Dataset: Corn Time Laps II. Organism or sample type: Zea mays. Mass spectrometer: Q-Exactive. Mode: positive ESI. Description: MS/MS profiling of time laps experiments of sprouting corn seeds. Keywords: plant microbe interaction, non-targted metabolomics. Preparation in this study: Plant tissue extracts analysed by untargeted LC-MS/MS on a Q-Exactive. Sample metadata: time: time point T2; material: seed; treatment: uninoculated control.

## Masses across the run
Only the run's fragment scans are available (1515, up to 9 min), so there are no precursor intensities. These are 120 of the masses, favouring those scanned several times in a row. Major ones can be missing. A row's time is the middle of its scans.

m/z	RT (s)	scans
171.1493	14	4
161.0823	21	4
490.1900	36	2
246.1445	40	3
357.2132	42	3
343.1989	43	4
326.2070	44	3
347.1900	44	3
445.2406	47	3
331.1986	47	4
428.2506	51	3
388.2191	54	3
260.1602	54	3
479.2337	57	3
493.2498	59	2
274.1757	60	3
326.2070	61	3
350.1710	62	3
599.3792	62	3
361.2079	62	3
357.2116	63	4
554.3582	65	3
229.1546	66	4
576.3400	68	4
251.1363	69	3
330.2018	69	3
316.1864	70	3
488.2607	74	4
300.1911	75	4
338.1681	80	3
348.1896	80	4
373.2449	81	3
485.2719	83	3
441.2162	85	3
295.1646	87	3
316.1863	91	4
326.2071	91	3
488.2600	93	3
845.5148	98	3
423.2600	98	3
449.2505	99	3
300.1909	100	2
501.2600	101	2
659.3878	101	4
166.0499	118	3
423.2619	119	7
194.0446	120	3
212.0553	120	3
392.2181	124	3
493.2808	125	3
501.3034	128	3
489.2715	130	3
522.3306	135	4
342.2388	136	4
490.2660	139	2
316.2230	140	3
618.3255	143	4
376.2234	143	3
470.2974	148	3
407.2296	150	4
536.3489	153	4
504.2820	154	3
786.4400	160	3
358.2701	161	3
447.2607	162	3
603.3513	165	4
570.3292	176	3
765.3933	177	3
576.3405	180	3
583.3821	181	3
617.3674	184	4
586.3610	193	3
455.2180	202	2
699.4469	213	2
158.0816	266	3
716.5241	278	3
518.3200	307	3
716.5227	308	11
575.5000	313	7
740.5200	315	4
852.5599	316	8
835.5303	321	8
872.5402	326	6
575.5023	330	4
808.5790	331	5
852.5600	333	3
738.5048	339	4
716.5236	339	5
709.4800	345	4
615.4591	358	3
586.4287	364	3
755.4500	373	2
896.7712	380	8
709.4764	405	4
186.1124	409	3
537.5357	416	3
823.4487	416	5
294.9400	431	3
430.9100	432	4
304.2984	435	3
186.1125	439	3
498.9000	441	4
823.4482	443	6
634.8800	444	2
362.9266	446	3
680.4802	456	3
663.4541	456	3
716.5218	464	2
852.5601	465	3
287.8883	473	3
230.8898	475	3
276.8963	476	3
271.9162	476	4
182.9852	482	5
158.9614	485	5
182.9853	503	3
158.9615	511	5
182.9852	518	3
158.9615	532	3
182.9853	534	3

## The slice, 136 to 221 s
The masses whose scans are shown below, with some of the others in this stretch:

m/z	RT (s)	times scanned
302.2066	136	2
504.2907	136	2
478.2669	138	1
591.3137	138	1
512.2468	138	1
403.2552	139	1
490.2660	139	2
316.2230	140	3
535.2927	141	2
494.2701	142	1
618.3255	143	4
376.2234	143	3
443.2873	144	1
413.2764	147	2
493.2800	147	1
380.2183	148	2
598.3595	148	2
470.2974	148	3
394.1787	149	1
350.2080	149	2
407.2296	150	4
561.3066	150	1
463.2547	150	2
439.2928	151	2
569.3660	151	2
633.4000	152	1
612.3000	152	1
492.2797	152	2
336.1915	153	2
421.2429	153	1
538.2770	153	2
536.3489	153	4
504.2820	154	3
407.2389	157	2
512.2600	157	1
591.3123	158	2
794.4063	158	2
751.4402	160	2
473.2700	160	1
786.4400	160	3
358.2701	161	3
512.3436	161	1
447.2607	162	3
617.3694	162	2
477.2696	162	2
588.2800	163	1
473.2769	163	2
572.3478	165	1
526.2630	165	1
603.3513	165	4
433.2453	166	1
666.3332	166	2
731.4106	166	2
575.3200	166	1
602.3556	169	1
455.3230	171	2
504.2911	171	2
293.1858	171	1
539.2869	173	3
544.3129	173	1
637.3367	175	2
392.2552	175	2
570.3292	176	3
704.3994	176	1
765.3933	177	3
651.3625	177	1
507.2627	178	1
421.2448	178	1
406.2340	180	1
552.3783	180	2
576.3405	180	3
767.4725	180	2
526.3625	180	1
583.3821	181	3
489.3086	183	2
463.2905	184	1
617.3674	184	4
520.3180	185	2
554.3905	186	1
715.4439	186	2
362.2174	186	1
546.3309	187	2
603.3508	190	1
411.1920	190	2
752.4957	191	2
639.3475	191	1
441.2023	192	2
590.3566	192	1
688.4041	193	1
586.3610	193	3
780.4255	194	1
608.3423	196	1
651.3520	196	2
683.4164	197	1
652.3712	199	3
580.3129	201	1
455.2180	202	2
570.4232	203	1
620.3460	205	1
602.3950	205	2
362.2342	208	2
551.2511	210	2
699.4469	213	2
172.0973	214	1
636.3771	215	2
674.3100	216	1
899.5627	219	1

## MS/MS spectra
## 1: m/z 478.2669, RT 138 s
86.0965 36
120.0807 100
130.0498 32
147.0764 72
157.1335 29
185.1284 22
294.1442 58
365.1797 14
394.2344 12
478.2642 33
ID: Likely formula C23H35N5O6 ([M+H]+, ion C23H36N5O6+). Likely class: Polypeptides.
Peak assignments: m/z 478.2642 C23H36N5O6+ (precursor); m/z 394.2344 C20H32N3O5+ (loss of C3H4N2O); m/z 294.1442 C14H20N3O4+; m/z 185.1284 C9H17N2O2+; m/z 157.1335 C8H17N2O+; m/z 147.0764 C5H11N2O3+; m/z 130.0498 C5H8NO3+; m/z 120.0807 C8H10N+; m/z 86.0965 C5H12N+

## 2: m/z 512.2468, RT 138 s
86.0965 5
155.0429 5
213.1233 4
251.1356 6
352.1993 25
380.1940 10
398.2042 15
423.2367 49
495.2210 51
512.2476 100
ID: Likely formula C24H35N5O6 ([M+Na]+, ion C24H35N5NaO6+). This ion alone may not settle the call.
Peak assignments: m/z 512.2476 C24H35N5NaO6+ (precursor); m/z 495.2210 C24H32N4NaO6+ (loss of NH3); m/z 423.2367 C22H32N4NaO3+ (loss of C2H3NO3); m/z 213.1233 C10H17N2O3+; m/z 155.0429 C4H8N2NaO3+; m/z 86.0965 C5H12N+

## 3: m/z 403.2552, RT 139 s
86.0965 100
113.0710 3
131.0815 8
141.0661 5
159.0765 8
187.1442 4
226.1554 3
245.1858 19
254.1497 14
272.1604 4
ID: Likely formula C18H34N4O6 ([M+H]+, ion C18H35N4O6+). Likely class: Polypeptides.
Peak assignments: m/z 254.1497 C12H20N3O3+; m/z 245.1858 C12H25N2O3+; m/z 187.1442 C9H19N2O2+; m/z 159.0765 C6H11N2O3+; m/z 141.0661 C6H9N2O2+; m/z 131.0815 C5H11N2O2+; m/z 86.0965 C5H12N+

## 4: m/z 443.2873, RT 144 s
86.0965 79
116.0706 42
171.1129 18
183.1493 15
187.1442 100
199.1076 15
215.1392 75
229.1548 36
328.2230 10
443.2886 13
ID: Likely formula C21H38N4O6 ([M+H]+, ion C21H39N4O6+).
Peak assignments: m/z 443.2886 C21H39N4O6+ (precursor); m/z 328.2230 C16H30N3O4+; m/z 229.1548 C11H21N2O3+; m/z 215.1392 C10H19N2O3+; m/z 199.1076 C9H15N2O3+; m/z 187.1442 C9H19N2O2+; m/z 183.1493 C10H19N2O+; m/z 171.1129 C8H15N2O2+; m/z 116.0706 C5H10NO2+; m/z 86.0965 C5H12N+

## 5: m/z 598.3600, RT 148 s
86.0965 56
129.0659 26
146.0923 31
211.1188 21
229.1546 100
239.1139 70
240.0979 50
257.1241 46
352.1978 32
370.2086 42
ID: Small ions: 146.0923 C5H12N3O2+, 129.0659 C5H9N2O2+, 86.0965 C5H12N+. Often a marker: 86.0965 (leucine or isoleucine immonium); isomers are possible. Tentative formulas, best first: C32H48N5O6+ 0.20.

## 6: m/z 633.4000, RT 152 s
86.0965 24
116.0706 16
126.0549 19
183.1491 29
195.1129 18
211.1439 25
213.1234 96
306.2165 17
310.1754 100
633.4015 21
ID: Small ions: 126.0549 C6H8NO2+, 116.0706 C5H10NO2+, 86.0965 C5H12N+. Often a marker: 86.0965 (leucine or isoleucine immonium); isomers are possible.

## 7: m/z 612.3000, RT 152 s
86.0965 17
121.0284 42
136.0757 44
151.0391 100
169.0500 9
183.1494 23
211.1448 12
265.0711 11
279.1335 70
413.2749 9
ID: Small ions: 136.0757 C8H10NO+, 86.0965 C5H12N+. Often a marker: 136.0757 (tyrosine immonium), 86.0965 (leucine or isoleucine immonium); isomers are possible.

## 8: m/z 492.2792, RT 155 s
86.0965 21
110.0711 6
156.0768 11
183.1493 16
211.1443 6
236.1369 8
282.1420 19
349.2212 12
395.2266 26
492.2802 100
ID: Likely formula C22H39N5O6 ([M+Na]+, ion C22H39N5NaO6+).
Peak assignments: m/z 492.2802 C22H39N5NaO6+ (precursor); m/z 395.2266 C17H32N4NaO5+ (loss of C5H7NO); m/z 349.2212 C16H30N4NaO3+; m/z 236.1369 C10H19N3NaO2+; m/z 211.1443 C11H19N2O2+; m/z 183.1493 C10H19N2O+; m/z 156.0768 C6H10N3O2+; m/z 110.0711 C5H8N3+; m/z 86.0965 C5H12N+

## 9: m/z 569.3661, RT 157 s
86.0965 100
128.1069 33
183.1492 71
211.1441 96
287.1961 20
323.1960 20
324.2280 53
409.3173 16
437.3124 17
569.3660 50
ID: Likely formula C27H48N6O7 ([M+H]+, ion C27H49N6O7+). Likely class: Polypeptides.
Peak assignments: m/z 569.3660 C27H49N6O7+ (precursor); m/z 437.3124 C23H41N4O4+; m/z 324.2280 C17H30N3O3+; m/z 323.1960 C17H27N2O4+; m/z 287.1961 C14H27N2O4+; m/z 211.1441 C11H19N2O2+; m/z 183.1492 C10H19N2O+; m/z 128.1069 C7H14NO+; m/z 86.0965 C5H12N+

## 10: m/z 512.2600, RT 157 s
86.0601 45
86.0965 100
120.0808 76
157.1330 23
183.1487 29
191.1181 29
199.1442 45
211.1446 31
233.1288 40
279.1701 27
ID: Likely formula C24H37N3O9 ([M+H]+, ion C24H38N3O9+).
Peak assignments: m/z 279.1701 C15H23N2O3+; m/z 233.1288 C13H17N2O2+; m/z 211.1446 C11H19N2O2+; m/z 199.1442 C10H19N2O2+; m/z 191.1181 C11H15N2O+; m/z 183.1487 C10H19N2O+; m/z 157.1330 C8H17N2O+; m/z 120.0808 C8H10N+; m/z 86.0965 C5H12N+; m/z 86.0601 C4H8NO+

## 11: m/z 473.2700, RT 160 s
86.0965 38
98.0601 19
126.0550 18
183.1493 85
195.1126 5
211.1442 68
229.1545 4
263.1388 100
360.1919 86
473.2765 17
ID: Small ions: 126.0550 C6H8NO2+, 98.0601 C5H8NO+, 86.0965 C5H12N+. Often a marker: 86.0965 (leucine or isoleucine immonium); isomers are possible.

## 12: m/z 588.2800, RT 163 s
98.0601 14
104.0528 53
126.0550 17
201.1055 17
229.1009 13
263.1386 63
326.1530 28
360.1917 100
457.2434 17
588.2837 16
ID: Small ions: 126.0550 C6H8NO2+, 98.0601 C5H8NO+.

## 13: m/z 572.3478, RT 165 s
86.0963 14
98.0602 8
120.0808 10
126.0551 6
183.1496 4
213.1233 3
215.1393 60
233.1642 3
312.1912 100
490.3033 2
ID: Likely formula C30H45N5O6 ([M+H]+, ion C30H46N5O6+).
Peak assignments: m/z 312.1912 C15H26N3O4+; m/z 215.1393 C10H19N2O3+; m/z 126.0551 C6H8NO2+; m/z 120.0808 C8H10N+; m/z 98.0602 C5H8NO+; m/z 86.0963 C5H12N+
Possible structures for C30H45N5O6 [M+H]+ (probability): CCC(C)C(NC(=O)C(N)Cc1ccccc1)C(=O)N1CCCC1C(=O)N1CCCC1C(=O)NC(C(=O)O)C(C)C (in silico): 5%; CC(C)CC(NC(=O)C(N)Cc1ccccc1)C(=O)N1CCCC1C(=O)N1CCCC1C(=O)NC(C(=O)O)C(C)C (in silico): 4%; CCC(C)C(N)C(=O)NC(Cc1ccccc1)C(=O)N1CCCC1C(=O)N1CCCC1C(=O)NC(C(=O)O)C(C)C (in silico): 3%; none of these: 88%

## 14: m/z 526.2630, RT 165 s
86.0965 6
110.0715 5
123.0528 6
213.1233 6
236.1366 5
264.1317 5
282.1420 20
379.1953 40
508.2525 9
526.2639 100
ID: Likely formula C25H37N5O6 ([M+Na]+, ion C25H37N5NaO6+).
Peak assignments: m/z 526.2639 C25H37N5NaO6+ (precursor); m/z 508.2525 C25H35N5NaO5+ (loss of H2O); m/z 379.1953 C16H28N4NaO5+; m/z 264.1317 C11H19N3NaO3+; m/z 236.1366 C10H19N3NaO2+; m/z 213.1233 C10H17N2O3+; m/z 123.0528 C4H8N2NaO+; m/z 110.0715 C5H8N3+; m/z 86.0965 C5H12N+

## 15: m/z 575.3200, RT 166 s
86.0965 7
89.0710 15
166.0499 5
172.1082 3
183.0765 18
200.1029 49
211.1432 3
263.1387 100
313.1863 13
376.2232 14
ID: Likely formula C28H42N6O7 ([M+H]+, ion C28H43N6O7+).
Peak assignments: m/z 376.2232 C20H30N3O4+; m/z 313.1863 C14H25N4O4+; m/z 263.1387 C14H19N2O3+; m/z 200.1029 C8H14N3O3+; m/z 183.0765 C8H11N2O3+; m/z 166.0499 C8H8NO3+; m/z 89.0710 C3H9N2O+; m/z 86.0965 C5H12N+

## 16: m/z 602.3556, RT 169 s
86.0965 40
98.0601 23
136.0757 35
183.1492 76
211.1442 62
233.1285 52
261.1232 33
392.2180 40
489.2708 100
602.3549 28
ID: Likely formula C31H47N5O7 ([M+H]+, ion C31H48N5O7+). Likely class: Polypeptides.
Peak assignments: m/z 602.3549 C31H48N5O7+ (precursor); m/z 489.2708 C25H37N4O6+; m/z 392.2180 C20H30N3O5+; m/z 261.1232 C14H17N2O3+; m/z 233.1285 C13H17N2O2+; m/z 211.1442 C11H19N2O2+; m/z 183.1492 C10H19N2O+; m/z 136.0757 C8H10NO+; m/z 98.0601 C5H8NO+; m/z 86.0965 C5H12N+

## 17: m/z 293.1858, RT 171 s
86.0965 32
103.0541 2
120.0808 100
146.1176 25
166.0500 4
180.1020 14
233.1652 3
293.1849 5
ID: Likely formula C16H24N2O3 ([M+H]+, ion C16H25N2O3+). Likely class: Carboxylic acids and derivatives.
Peak assignments: m/z 293.1849 C16H25N2O3+ (precursor); m/z 180.1020 C10H14NO2+; m/z 166.0500 C8H8NO3+; m/z 146.1176 C7H16NO2+; m/z 120.0808 C8H10N+; m/z 86.0965 C5H12N+
Possible structures for C16H24N2O3 [M+H]+ (probability): COC(=O)C(CC(C)C)NC(=O)C(N)Cc1ccccc1: 46%; COC(=O)C(Cc1ccccc1)NC(=O)C(N)CC(C)C: 7%; CCC(C)C(NC(=O)C(N)Cc1ccccc1)C(=O)OC (in silico): 3%; none of these: 44%

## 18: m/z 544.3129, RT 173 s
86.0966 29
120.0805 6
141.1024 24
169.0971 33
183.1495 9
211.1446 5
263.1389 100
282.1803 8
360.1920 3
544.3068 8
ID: The ion is C28H42N5O6+. Likely class: Polypeptides.
Peak assignments: m/z 544.3068 C28H42N5O6+ (precursor); m/z 282.1803 C14H24N3O3+; m/z 263.1389 C14H19N2O3+; m/z 211.1446 C11H19N2O2+; m/z 183.1495 C10H19N2O+; m/z 169.0971 C8H13N2O2+; m/z 141.1024 C7H13N2O+; m/z 120.0805 C8H10N+; m/z 86.0966 C5H12N+

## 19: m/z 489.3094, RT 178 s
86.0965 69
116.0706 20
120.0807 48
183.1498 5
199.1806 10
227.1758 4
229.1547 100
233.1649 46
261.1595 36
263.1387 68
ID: Likely formula C26H40N4O5 ([M+H]+, ion C26H41N4O5+). Likely class: Polypeptides.
Peak assignments: m/z 263.1387 C14H19N2O3+; m/z 261.1595 C15H21N2O2+; m/z 233.1649 C14H21N2O+; m/z 229.1547 C11H21N2O3+; m/z 227.1758 C12H23N2O2+; m/z 199.1806 C11H23N2O+; m/z 183.1498 C10H19N2O+; m/z 120.0807 C8H10N+; m/z 116.0706 C5H10NO2+; m/z 86.0965 C5H12N+
Possible structures for C26H40N4O5 [M+H]+ (probability): CCC(C)C(N)C(=O)NC(Cc1ccccc1)C(=O)NC(C(=O)N1CCCC1C(=O)O)C(C)CC (in silico): 9%; CCC(C)C(N)C(=O)NC(Cc1ccccc1)C(=O)NC(CC(C)C)C(=O)N1CCCC1C(=O)O (in silico): 3%; CCC(C)C(NC(=O)C(Cc1ccccc1)NC(=O)C(N)CC(C)C)C(=O)N1CCCC1C(=O)O (in silico): 3%; none of these: 85%

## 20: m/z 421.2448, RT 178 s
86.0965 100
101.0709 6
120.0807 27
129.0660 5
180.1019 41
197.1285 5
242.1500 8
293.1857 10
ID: Likely formula C21H32N4O5 ([M+H]+, ion C21H33N4O5+). Likely class: Polypeptides.
Peak assignments: m/z 293.1857 C16H25N2O3+; m/z 242.1500 C11H20N3O3+; m/z 197.1285 C10H17N2O2+; m/z 180.1019 C10H14NO2+; m/z 129.0660 C5H9N2O2+; m/z 120.0807 C8H10N+; m/z 101.0709 C4H9N2O+; m/z 86.0965 C5H12N+

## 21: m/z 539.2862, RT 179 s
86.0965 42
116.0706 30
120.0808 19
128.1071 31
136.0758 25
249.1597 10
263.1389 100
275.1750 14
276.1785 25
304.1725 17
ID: Likely formula C29H38N4O6 ([M+H]+, ion C29H39N4O6+).
Peak assignments: m/z 275.1750 C16H23N2O2+; m/z 263.1389 C14H19N2O3+; m/z 249.1597 C14H21N2O2+; m/z 136.0758 C8H10NO+; m/z 128.1071 C7H14NO+; m/z 120.0808 C8H10N+; m/z 116.0706 C5H10NO2+; m/z 86.0965 C5H12N+

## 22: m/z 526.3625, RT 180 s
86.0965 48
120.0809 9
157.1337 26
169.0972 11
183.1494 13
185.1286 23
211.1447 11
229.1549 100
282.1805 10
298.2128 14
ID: Likely formula C26H47N5O6 ([M+H]+, ion C26H48N5O6+). Likely class: Polypeptides.
Peak assignments: m/z 298.2128 C15H28N3O3+; m/z 282.1805 C14H24N3O3+; m/z 229.1549 C11H21N2O3+; m/z 211.1447 C11H19N2O2+; m/z 185.1286 C9H17N2O2+; m/z 183.1494 C10H19N2O+; m/z 169.0972 C8H13N2O2+; m/z 157.1337 C8H17N2O+; m/z 120.0809 C8H10N+; m/z 86.0965 C5H12N+

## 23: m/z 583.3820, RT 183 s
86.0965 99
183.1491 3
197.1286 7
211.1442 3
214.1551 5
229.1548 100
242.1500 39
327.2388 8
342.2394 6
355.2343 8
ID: Likely formula C28H50N6O7 ([M+H]+, ion C28H51N6O7+). Likely class: Polypeptides.
Peak assignments: m/z 355.2343 C17H31N4O4+; m/z 342.2394 C17H32N3O4+; m/z 327.2388 C16H31N4O3+; m/z 242.1500 C11H20N3O3+; m/z 229.1548 C11H21N2O3+; m/z 214.1551 C10H20N3O2+; m/z 197.1286 C10H17N2O2+; m/z 86.0965 C5H12N+

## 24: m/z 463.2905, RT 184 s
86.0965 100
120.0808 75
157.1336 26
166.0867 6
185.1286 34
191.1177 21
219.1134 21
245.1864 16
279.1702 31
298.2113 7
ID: Likely formula C24H38N4O5 ([M+H]+, ion C24H39N4O5+).
Peak assignments: m/z 298.2113 C15H28N3O3+; m/z 279.1702 C15H23N2O3+; m/z 245.1864 C12H25N2O3+; m/z 219.1134 C12H15N2O2+; m/z 191.1177 C11H15N2O+; m/z 185.1286 C9H17N2O2+; m/z 166.0867 C9H12NO2+; m/z 157.1336 C8H17N2O+; m/z 120.0808 C8H10N+; m/z 86.0965 C5H12N+

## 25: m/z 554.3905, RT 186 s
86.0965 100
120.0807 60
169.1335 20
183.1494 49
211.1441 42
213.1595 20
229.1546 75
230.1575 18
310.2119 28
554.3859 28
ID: Likely formula C28H51N5O6 ([M+H]+, ion C28H52N5O6+).
Peak assignments: m/z 554.3859 C28H52N5O6+ (precursor); m/z 310.2119 C16H28N3O3+; m/z 229.1546 C11H21N2O3+; m/z 213.1595 C11H21N2O2+; m/z 211.1441 C11H19N2O2+; m/z 183.1494 C10H19N2O+; m/z 169.1335 C9H17N2O+; m/z 120.0807 C8H10N+; m/z 86.0965 C5H12N+

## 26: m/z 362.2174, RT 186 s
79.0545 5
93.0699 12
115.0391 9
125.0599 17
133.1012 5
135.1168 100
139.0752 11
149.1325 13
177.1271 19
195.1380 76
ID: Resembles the [M+NH4]+ spectrum of 2-[2-[(Z)-pent-2-enyl]-3-[3,4,5-trihydroxy-6-(hydroxymethyl)oxan-2-yl]oxycyclopentyl]acetic acid (CCC=CCC1C(CC(=O)O)CCC1OC1OC(CO)C(O)C(O)C1O, m/z 392.2279); the precursor differs by -CH2O. Formula C17H28O7, [M+NH4]+. Treat the relationship as a lead only.
Peak assignments: m/z 195.1380 C12H19O2+; m/z 177.1271 C12H17O+; m/z 149.1325 C11H17+; m/z 139.0752 C8H11O2+; m/z 135.1168 C10H15+; m/z 133.1012 C10H13+; m/z 125.0599 C7H9O2+; m/z 115.0391 C5H7O3+; m/z 93.0699 C7H9+; m/z 79.0545 C6H7+

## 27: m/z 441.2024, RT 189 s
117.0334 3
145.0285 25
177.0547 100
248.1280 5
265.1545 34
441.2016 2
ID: [M+H]+, C24H28N2O6, COc1cc(C=CC(=O)NCCCCNC(=O)C=Cc2ccc(O)c(OC)c2)ccc1O, Diferuloyl putrescine [level 2] No standard was run, so an isomer is possible. Class: Phenols.
Peak assignments: m/z 441.2016 C24H29N2O6+ (precursor); m/z 265.1545 C14H21N2O3+ (*NCCCCNC(=O)C=Cc1ccc(O)c(OC)c1); m/z 248.1280 C14H18NO3+ (*CCCCNC(=O)C=Cc1ccc(O)c(OC)c1); m/z 177.0547 C10H9O3+ feruloyl acylium; m/z 145.0285 C9H5O2+; m/z 117.0334 C8H5O+

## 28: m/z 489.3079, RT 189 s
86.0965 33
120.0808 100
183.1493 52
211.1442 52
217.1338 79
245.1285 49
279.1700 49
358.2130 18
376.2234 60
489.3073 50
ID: Likely formula C26H40N4O5 ([M+H]+, ion C26H41N4O5+).
Peak assignments: m/z 489.3073 C26H41N4O5+ (precursor); m/z 376.2234 C20H30N3O4+; m/z 358.2130 C20H28N3O3+; m/z 279.1700 C15H23N2O3+; m/z 245.1285 C14H17N2O2+; m/z 217.1338 C13H17N2O+; m/z 211.1442 C11H19N2O2+; m/z 183.1493 C10H19N2O+; m/z 120.0808 C8H10N+; m/z 86.0965 C5H12N+

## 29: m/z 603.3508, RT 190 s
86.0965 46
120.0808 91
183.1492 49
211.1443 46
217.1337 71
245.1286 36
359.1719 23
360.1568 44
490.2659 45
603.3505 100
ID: Likely formula C30H46N6O7 ([M+H]+, ion C30H47N6O7+). Likely class: Polypeptides.
Peak assignments: m/z 603.3505 C30H47N6O7+ (precursor); m/z 490.2659 C24H36N5O6+; m/z 359.1719 C18H23N4O4+; m/z 245.1286 C14H17N2O2+; m/z 217.1337 C13H17N2O+; m/z 211.1443 C11H19N2O2+; m/z 183.1492 C10H19N2O+; m/z 120.0808 C8H10N+; m/z 86.0965 C5H12N+

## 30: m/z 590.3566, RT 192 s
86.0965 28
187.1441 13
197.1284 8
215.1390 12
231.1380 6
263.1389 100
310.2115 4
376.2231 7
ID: Likely formula C30H47N5O7 ([M+H]+, ion C30H48N5O7+). Likely class: Polypeptides.
Peak assignments: m/z 376.2231 C20H30N3O4+; m/z 263.1389 C14H19N2O3+; m/z 231.1380 C15H19O2+; m/z 215.1390 C10H19N2O3+; m/z 197.1284 C10H17N2O2+; m/z 187.1441 C9H19N2O2+; m/z 86.0965 C5H12N+

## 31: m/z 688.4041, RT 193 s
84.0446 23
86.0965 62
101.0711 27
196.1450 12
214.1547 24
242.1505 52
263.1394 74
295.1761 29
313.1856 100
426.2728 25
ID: Small ions: 101.0711 C4H9N2O+, 86.0965 C5H12N+, 84.0446 C4H6NO+. Often a marker: 86.0965 (leucine or isoleucine immonium), 84.0446 (glutamate or glutamine fragment); isomers are possible.

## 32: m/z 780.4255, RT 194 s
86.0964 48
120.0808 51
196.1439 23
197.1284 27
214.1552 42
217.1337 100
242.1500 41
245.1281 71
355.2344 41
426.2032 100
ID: Likely formula C40H57N7O9 ([M+H]+, ion C40H58N7O9+).
Peak assignments: m/z 245.1281 C14H17N2O2+; m/z 242.1500 C11H20N3O3+; m/z 217.1337 C13H17N2O+; m/z 214.1552 C10H20N3O2+; m/z 197.1284 C10H17N2O2+; m/z 196.1439 C10H18N3O+; m/z 120.0808 C8H10N+; m/z 86.0964 C5H12N+

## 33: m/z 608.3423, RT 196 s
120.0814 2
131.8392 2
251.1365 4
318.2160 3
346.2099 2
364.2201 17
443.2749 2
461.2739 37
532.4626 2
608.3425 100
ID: Likely formula C31H47N5O6 ([M+Na]+, ion C31H47N5NaO6+). This ion alone may not settle the call.
Peak assignments: m/z 608.3425 C31H47N5NaO6+ (precursor); m/z 251.1365 C11H20N2NaO3+; m/z 120.0814 C8H10N+

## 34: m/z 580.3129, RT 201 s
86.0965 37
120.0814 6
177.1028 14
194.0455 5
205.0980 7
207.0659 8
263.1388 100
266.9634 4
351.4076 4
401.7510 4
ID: Likely formula C31H41N5O6 ([M+H]+, ion C31H42N5O6+).
Peak assignments: m/z 263.1388 C14H19N2O3+; m/z 205.0980 C11H13N2O2+; m/z 177.1028 C10H13N2O+; m/z 120.0814 C8H10N+; m/z 86.0965 C5H12N+
Possible structures for C31H41N5O6 [M+H]+ (probability): CCC(C)C(NC(=O)C(Cc1ccccc1)NC(=O)CN)C(=O)N1CCCC1C(=O)NC(Cc1ccccc1)C(=O)O (in silico): 10%; CC(C)CC(NC(=O)C(Cc1ccccc1)NC(=O)CN)C(=O)N1CCCC1C(=O)NC(Cc1ccccc1)C(=O)O (in silico): 8%; none of these: 82%

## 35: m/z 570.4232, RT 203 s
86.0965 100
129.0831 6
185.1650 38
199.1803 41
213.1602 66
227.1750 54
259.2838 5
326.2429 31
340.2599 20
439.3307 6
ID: Likely formula C29H55N5O6 ([M+H]+, ion C29H56N5O6+).
Peak assignments: m/z 439.3307 C28H43N2O2+; m/z 340.2599 C18H34N3O3+; m/z 326.2429 C17H32N3O3+; m/z 227.1750 C12H23N2O2+; m/z 213.1602 C11H21N2O2+; m/z 199.1803 C11H23N2O+; m/z 185.1650 C10H21N2O+; m/z 86.0965 C5H12N+

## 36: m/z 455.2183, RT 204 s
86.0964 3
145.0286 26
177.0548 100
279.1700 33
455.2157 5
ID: Likely formula C25H30N2O6 ([M+H]+, ion C25H31N2O6+). Likely class: Cinnamic acids and derivatives.
Peak assignments: m/z 455.2157 C25H31N2O6+ (precursor); m/z 279.1700 C15H23N2O3+; m/z 177.0548 C10H9O3+; m/z 145.0286 C9H5O2+
Possible structures for C25H30N2O6 [M+H]+ (probability): COc1cc(C=CC(=O)NCCCCCNC(=O)C=Cc2ccc(O)c(OC)c2)ccc1O (in silico): 21%; none of these: 79%

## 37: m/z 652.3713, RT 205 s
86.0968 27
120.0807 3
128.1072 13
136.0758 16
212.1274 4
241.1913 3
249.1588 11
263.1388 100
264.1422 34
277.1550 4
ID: The ion is C35H50N5O7+.
Peak assignments: m/z 277.1550 C15H21N2O3+; m/z 263.1388 C14H19N2O3+; m/z 249.1588 C14H21N2O2+; m/z 212.1274 C11H18NO3+; m/z 136.0758 C8H10NO+; m/z 128.1072 C7H14NO+; m/z 86.0968 C5H12N+

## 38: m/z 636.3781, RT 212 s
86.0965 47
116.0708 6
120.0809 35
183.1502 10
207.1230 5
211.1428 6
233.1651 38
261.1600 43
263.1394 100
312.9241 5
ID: The ion is C35H50N5O6+. Likely class: Polypeptides.
Peak assignments: m/z 263.1394 C14H19N2O3+; m/z 261.1600 C15H21N2O2+; m/z 233.1651 C14H21N2O+; m/z 207.1230 C9H19O5+; m/z 120.0809 C8H10N+; m/z 116.0708 C5H10NO2+; m/z 86.0965 C5H12N+

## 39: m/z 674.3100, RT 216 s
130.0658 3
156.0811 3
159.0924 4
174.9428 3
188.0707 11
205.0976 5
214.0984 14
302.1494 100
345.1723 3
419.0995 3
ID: Best ion formula, uncertain: C38H40N7O5+.
Peak assignments: m/z 302.1494 C16H20N3O3+; m/z 214.0984 C12H12N3O+; m/z 205.0976 C11H13N2O2+; m/z 188.0707 C11H10NO2+

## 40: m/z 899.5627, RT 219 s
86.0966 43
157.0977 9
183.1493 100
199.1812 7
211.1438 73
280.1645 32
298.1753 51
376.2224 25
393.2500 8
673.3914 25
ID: Likely formula C46H74N8O10 ([M+H]+, ion C46H75N8O10+).
Peak assignments: m/z 376.2224 C20H30N3O4+; m/z 298.1753 C14H24N3O4+; m/z 211.1438 C11H19N2O2+; m/z 199.1812 C11H23N2O+; m/z 183.1493 C10H19N2O+; m/z 157.0977 C7H13N2O2+; m/z 86.0966 C5H12N+

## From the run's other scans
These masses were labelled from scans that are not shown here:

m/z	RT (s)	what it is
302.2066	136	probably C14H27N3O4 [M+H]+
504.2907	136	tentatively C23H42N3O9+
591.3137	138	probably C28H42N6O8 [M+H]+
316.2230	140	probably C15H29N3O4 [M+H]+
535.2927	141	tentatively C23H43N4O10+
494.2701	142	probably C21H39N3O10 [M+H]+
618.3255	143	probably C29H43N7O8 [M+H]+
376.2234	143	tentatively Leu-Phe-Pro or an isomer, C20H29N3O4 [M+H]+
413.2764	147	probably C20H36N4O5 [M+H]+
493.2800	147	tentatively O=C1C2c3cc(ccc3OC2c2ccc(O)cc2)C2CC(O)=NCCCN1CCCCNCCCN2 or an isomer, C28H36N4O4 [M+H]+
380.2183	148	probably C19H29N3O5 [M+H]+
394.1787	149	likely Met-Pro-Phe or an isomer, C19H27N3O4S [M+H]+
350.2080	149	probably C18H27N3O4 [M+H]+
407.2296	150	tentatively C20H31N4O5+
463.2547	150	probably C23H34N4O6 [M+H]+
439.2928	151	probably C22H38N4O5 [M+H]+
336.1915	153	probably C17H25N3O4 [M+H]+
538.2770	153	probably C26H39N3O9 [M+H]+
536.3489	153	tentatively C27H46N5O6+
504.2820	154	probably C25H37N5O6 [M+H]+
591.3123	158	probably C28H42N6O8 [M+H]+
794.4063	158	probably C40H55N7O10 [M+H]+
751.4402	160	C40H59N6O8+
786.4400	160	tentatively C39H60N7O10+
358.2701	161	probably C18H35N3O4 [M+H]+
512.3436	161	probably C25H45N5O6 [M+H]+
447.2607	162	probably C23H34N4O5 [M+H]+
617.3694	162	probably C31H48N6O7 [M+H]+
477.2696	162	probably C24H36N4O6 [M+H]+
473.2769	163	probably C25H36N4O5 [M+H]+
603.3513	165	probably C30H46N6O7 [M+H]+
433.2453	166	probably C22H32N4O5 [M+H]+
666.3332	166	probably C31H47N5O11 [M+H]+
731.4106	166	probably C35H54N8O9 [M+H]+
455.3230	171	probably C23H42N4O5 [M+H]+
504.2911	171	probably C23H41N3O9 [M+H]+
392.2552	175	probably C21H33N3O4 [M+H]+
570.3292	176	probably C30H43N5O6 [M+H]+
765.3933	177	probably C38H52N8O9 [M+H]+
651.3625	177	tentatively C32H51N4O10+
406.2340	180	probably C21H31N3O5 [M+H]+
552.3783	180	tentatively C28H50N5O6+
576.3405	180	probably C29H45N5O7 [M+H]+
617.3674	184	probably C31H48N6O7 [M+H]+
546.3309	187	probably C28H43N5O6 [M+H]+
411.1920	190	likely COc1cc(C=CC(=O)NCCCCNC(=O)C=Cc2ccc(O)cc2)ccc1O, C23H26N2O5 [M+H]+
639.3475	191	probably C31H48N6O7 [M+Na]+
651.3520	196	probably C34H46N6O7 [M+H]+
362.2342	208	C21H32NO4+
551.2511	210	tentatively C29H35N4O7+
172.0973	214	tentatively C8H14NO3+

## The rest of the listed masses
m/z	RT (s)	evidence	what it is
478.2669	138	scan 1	probably C23H35N5O6 [M+H]+
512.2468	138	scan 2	probably C24H35N5O6 [M+Na]+
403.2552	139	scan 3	probably C18H34N4O6 [M+H]+
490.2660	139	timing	probably [M+H]+ of the molecule that gives 512.2468 (C24H35N5O6)
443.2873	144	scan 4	probably C21H38N4O6 [M+H]+
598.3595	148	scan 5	not assigned
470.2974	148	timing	probably [M+H]+ of the molecule that gives 492.2797 (C22H39N5O6)
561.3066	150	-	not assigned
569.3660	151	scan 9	probably C27H48N6O7 [M+H]+
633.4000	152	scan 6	not assigned
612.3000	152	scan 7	not assigned
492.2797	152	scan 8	probably C22H39N5O6 [M+Na]+
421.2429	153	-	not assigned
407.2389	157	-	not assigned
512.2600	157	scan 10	probably C24H37N3O9 [M+H]+
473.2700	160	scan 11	not assigned
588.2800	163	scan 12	not assigned
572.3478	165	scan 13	probably C30H45N5O6 [M+H]+
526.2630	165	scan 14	probably C25H37N5O6 [M+Na]+
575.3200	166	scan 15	probably C28H42N6O7 [M+H]+
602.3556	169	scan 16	probably C31H47N5O7 [M+H]+
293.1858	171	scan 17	probably C16H24N2O3 [M+H]+
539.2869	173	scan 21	probably C29H38N4O6 [M+H]+
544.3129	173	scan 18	C28H42N5O6+
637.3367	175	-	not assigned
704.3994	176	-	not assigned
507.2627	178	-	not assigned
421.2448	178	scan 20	probably C21H32N4O5 [M+H]+
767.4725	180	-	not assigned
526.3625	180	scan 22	probably C26H47N5O6 [M+H]+
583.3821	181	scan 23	probably C28H50N6O7 [M+H]+
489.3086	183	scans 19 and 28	probably C26H40N4O5 [M+H]+
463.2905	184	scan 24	probably C24H38N4O5 [M+H]+
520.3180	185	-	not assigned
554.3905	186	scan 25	probably C28H51N5O6 [M+H]+
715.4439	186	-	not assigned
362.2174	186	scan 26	probably C17H28O7 [M+NH4]+
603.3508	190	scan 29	probably C30H46N6O7 [M+H]+
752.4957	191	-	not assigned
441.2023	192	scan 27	putatively Diferuloyl putrescine, C24H28N2O6 [M+H]+
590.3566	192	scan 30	probably C30H47N5O7 [M+H]+
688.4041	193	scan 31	not assigned
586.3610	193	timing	probably [M+H]+ of the molecule that gives 608.3423 (C31H47N5O6)
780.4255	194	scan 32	probably C40H57N7O9 [M+H]+
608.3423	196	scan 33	probably C31H47N5O6 [M+Na]+
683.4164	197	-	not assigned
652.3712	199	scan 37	C35H50N5O7+
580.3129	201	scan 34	probably C31H41N5O6 [M+H]+
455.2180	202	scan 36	probably C25H30N2O6 [M+H]+
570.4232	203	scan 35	probably C29H55N5O6 [M+H]+
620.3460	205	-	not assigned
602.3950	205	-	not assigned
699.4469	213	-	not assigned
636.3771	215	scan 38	C35H50N5O6+
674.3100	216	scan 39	tentatively C38H40N7O5+
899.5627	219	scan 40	probably C46H74N8O10 [M+H]+

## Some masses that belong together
- At 138 s, 2 masses probably come from one molecule, C24H35N5O6: 512.2468 [M+Na]+ and 490.2660 [M+H]+.
- At 152 s, 2 masses probably come from one molecule, C22H39N5O6: 492.2797 [M+Na]+ and 470.2974 [M+H]+.
- At 196 s, 2 masses probably come from one molecule, C31H47N5O6: 608.3423 [M+Na]+ and 586.3610 [M+H]+.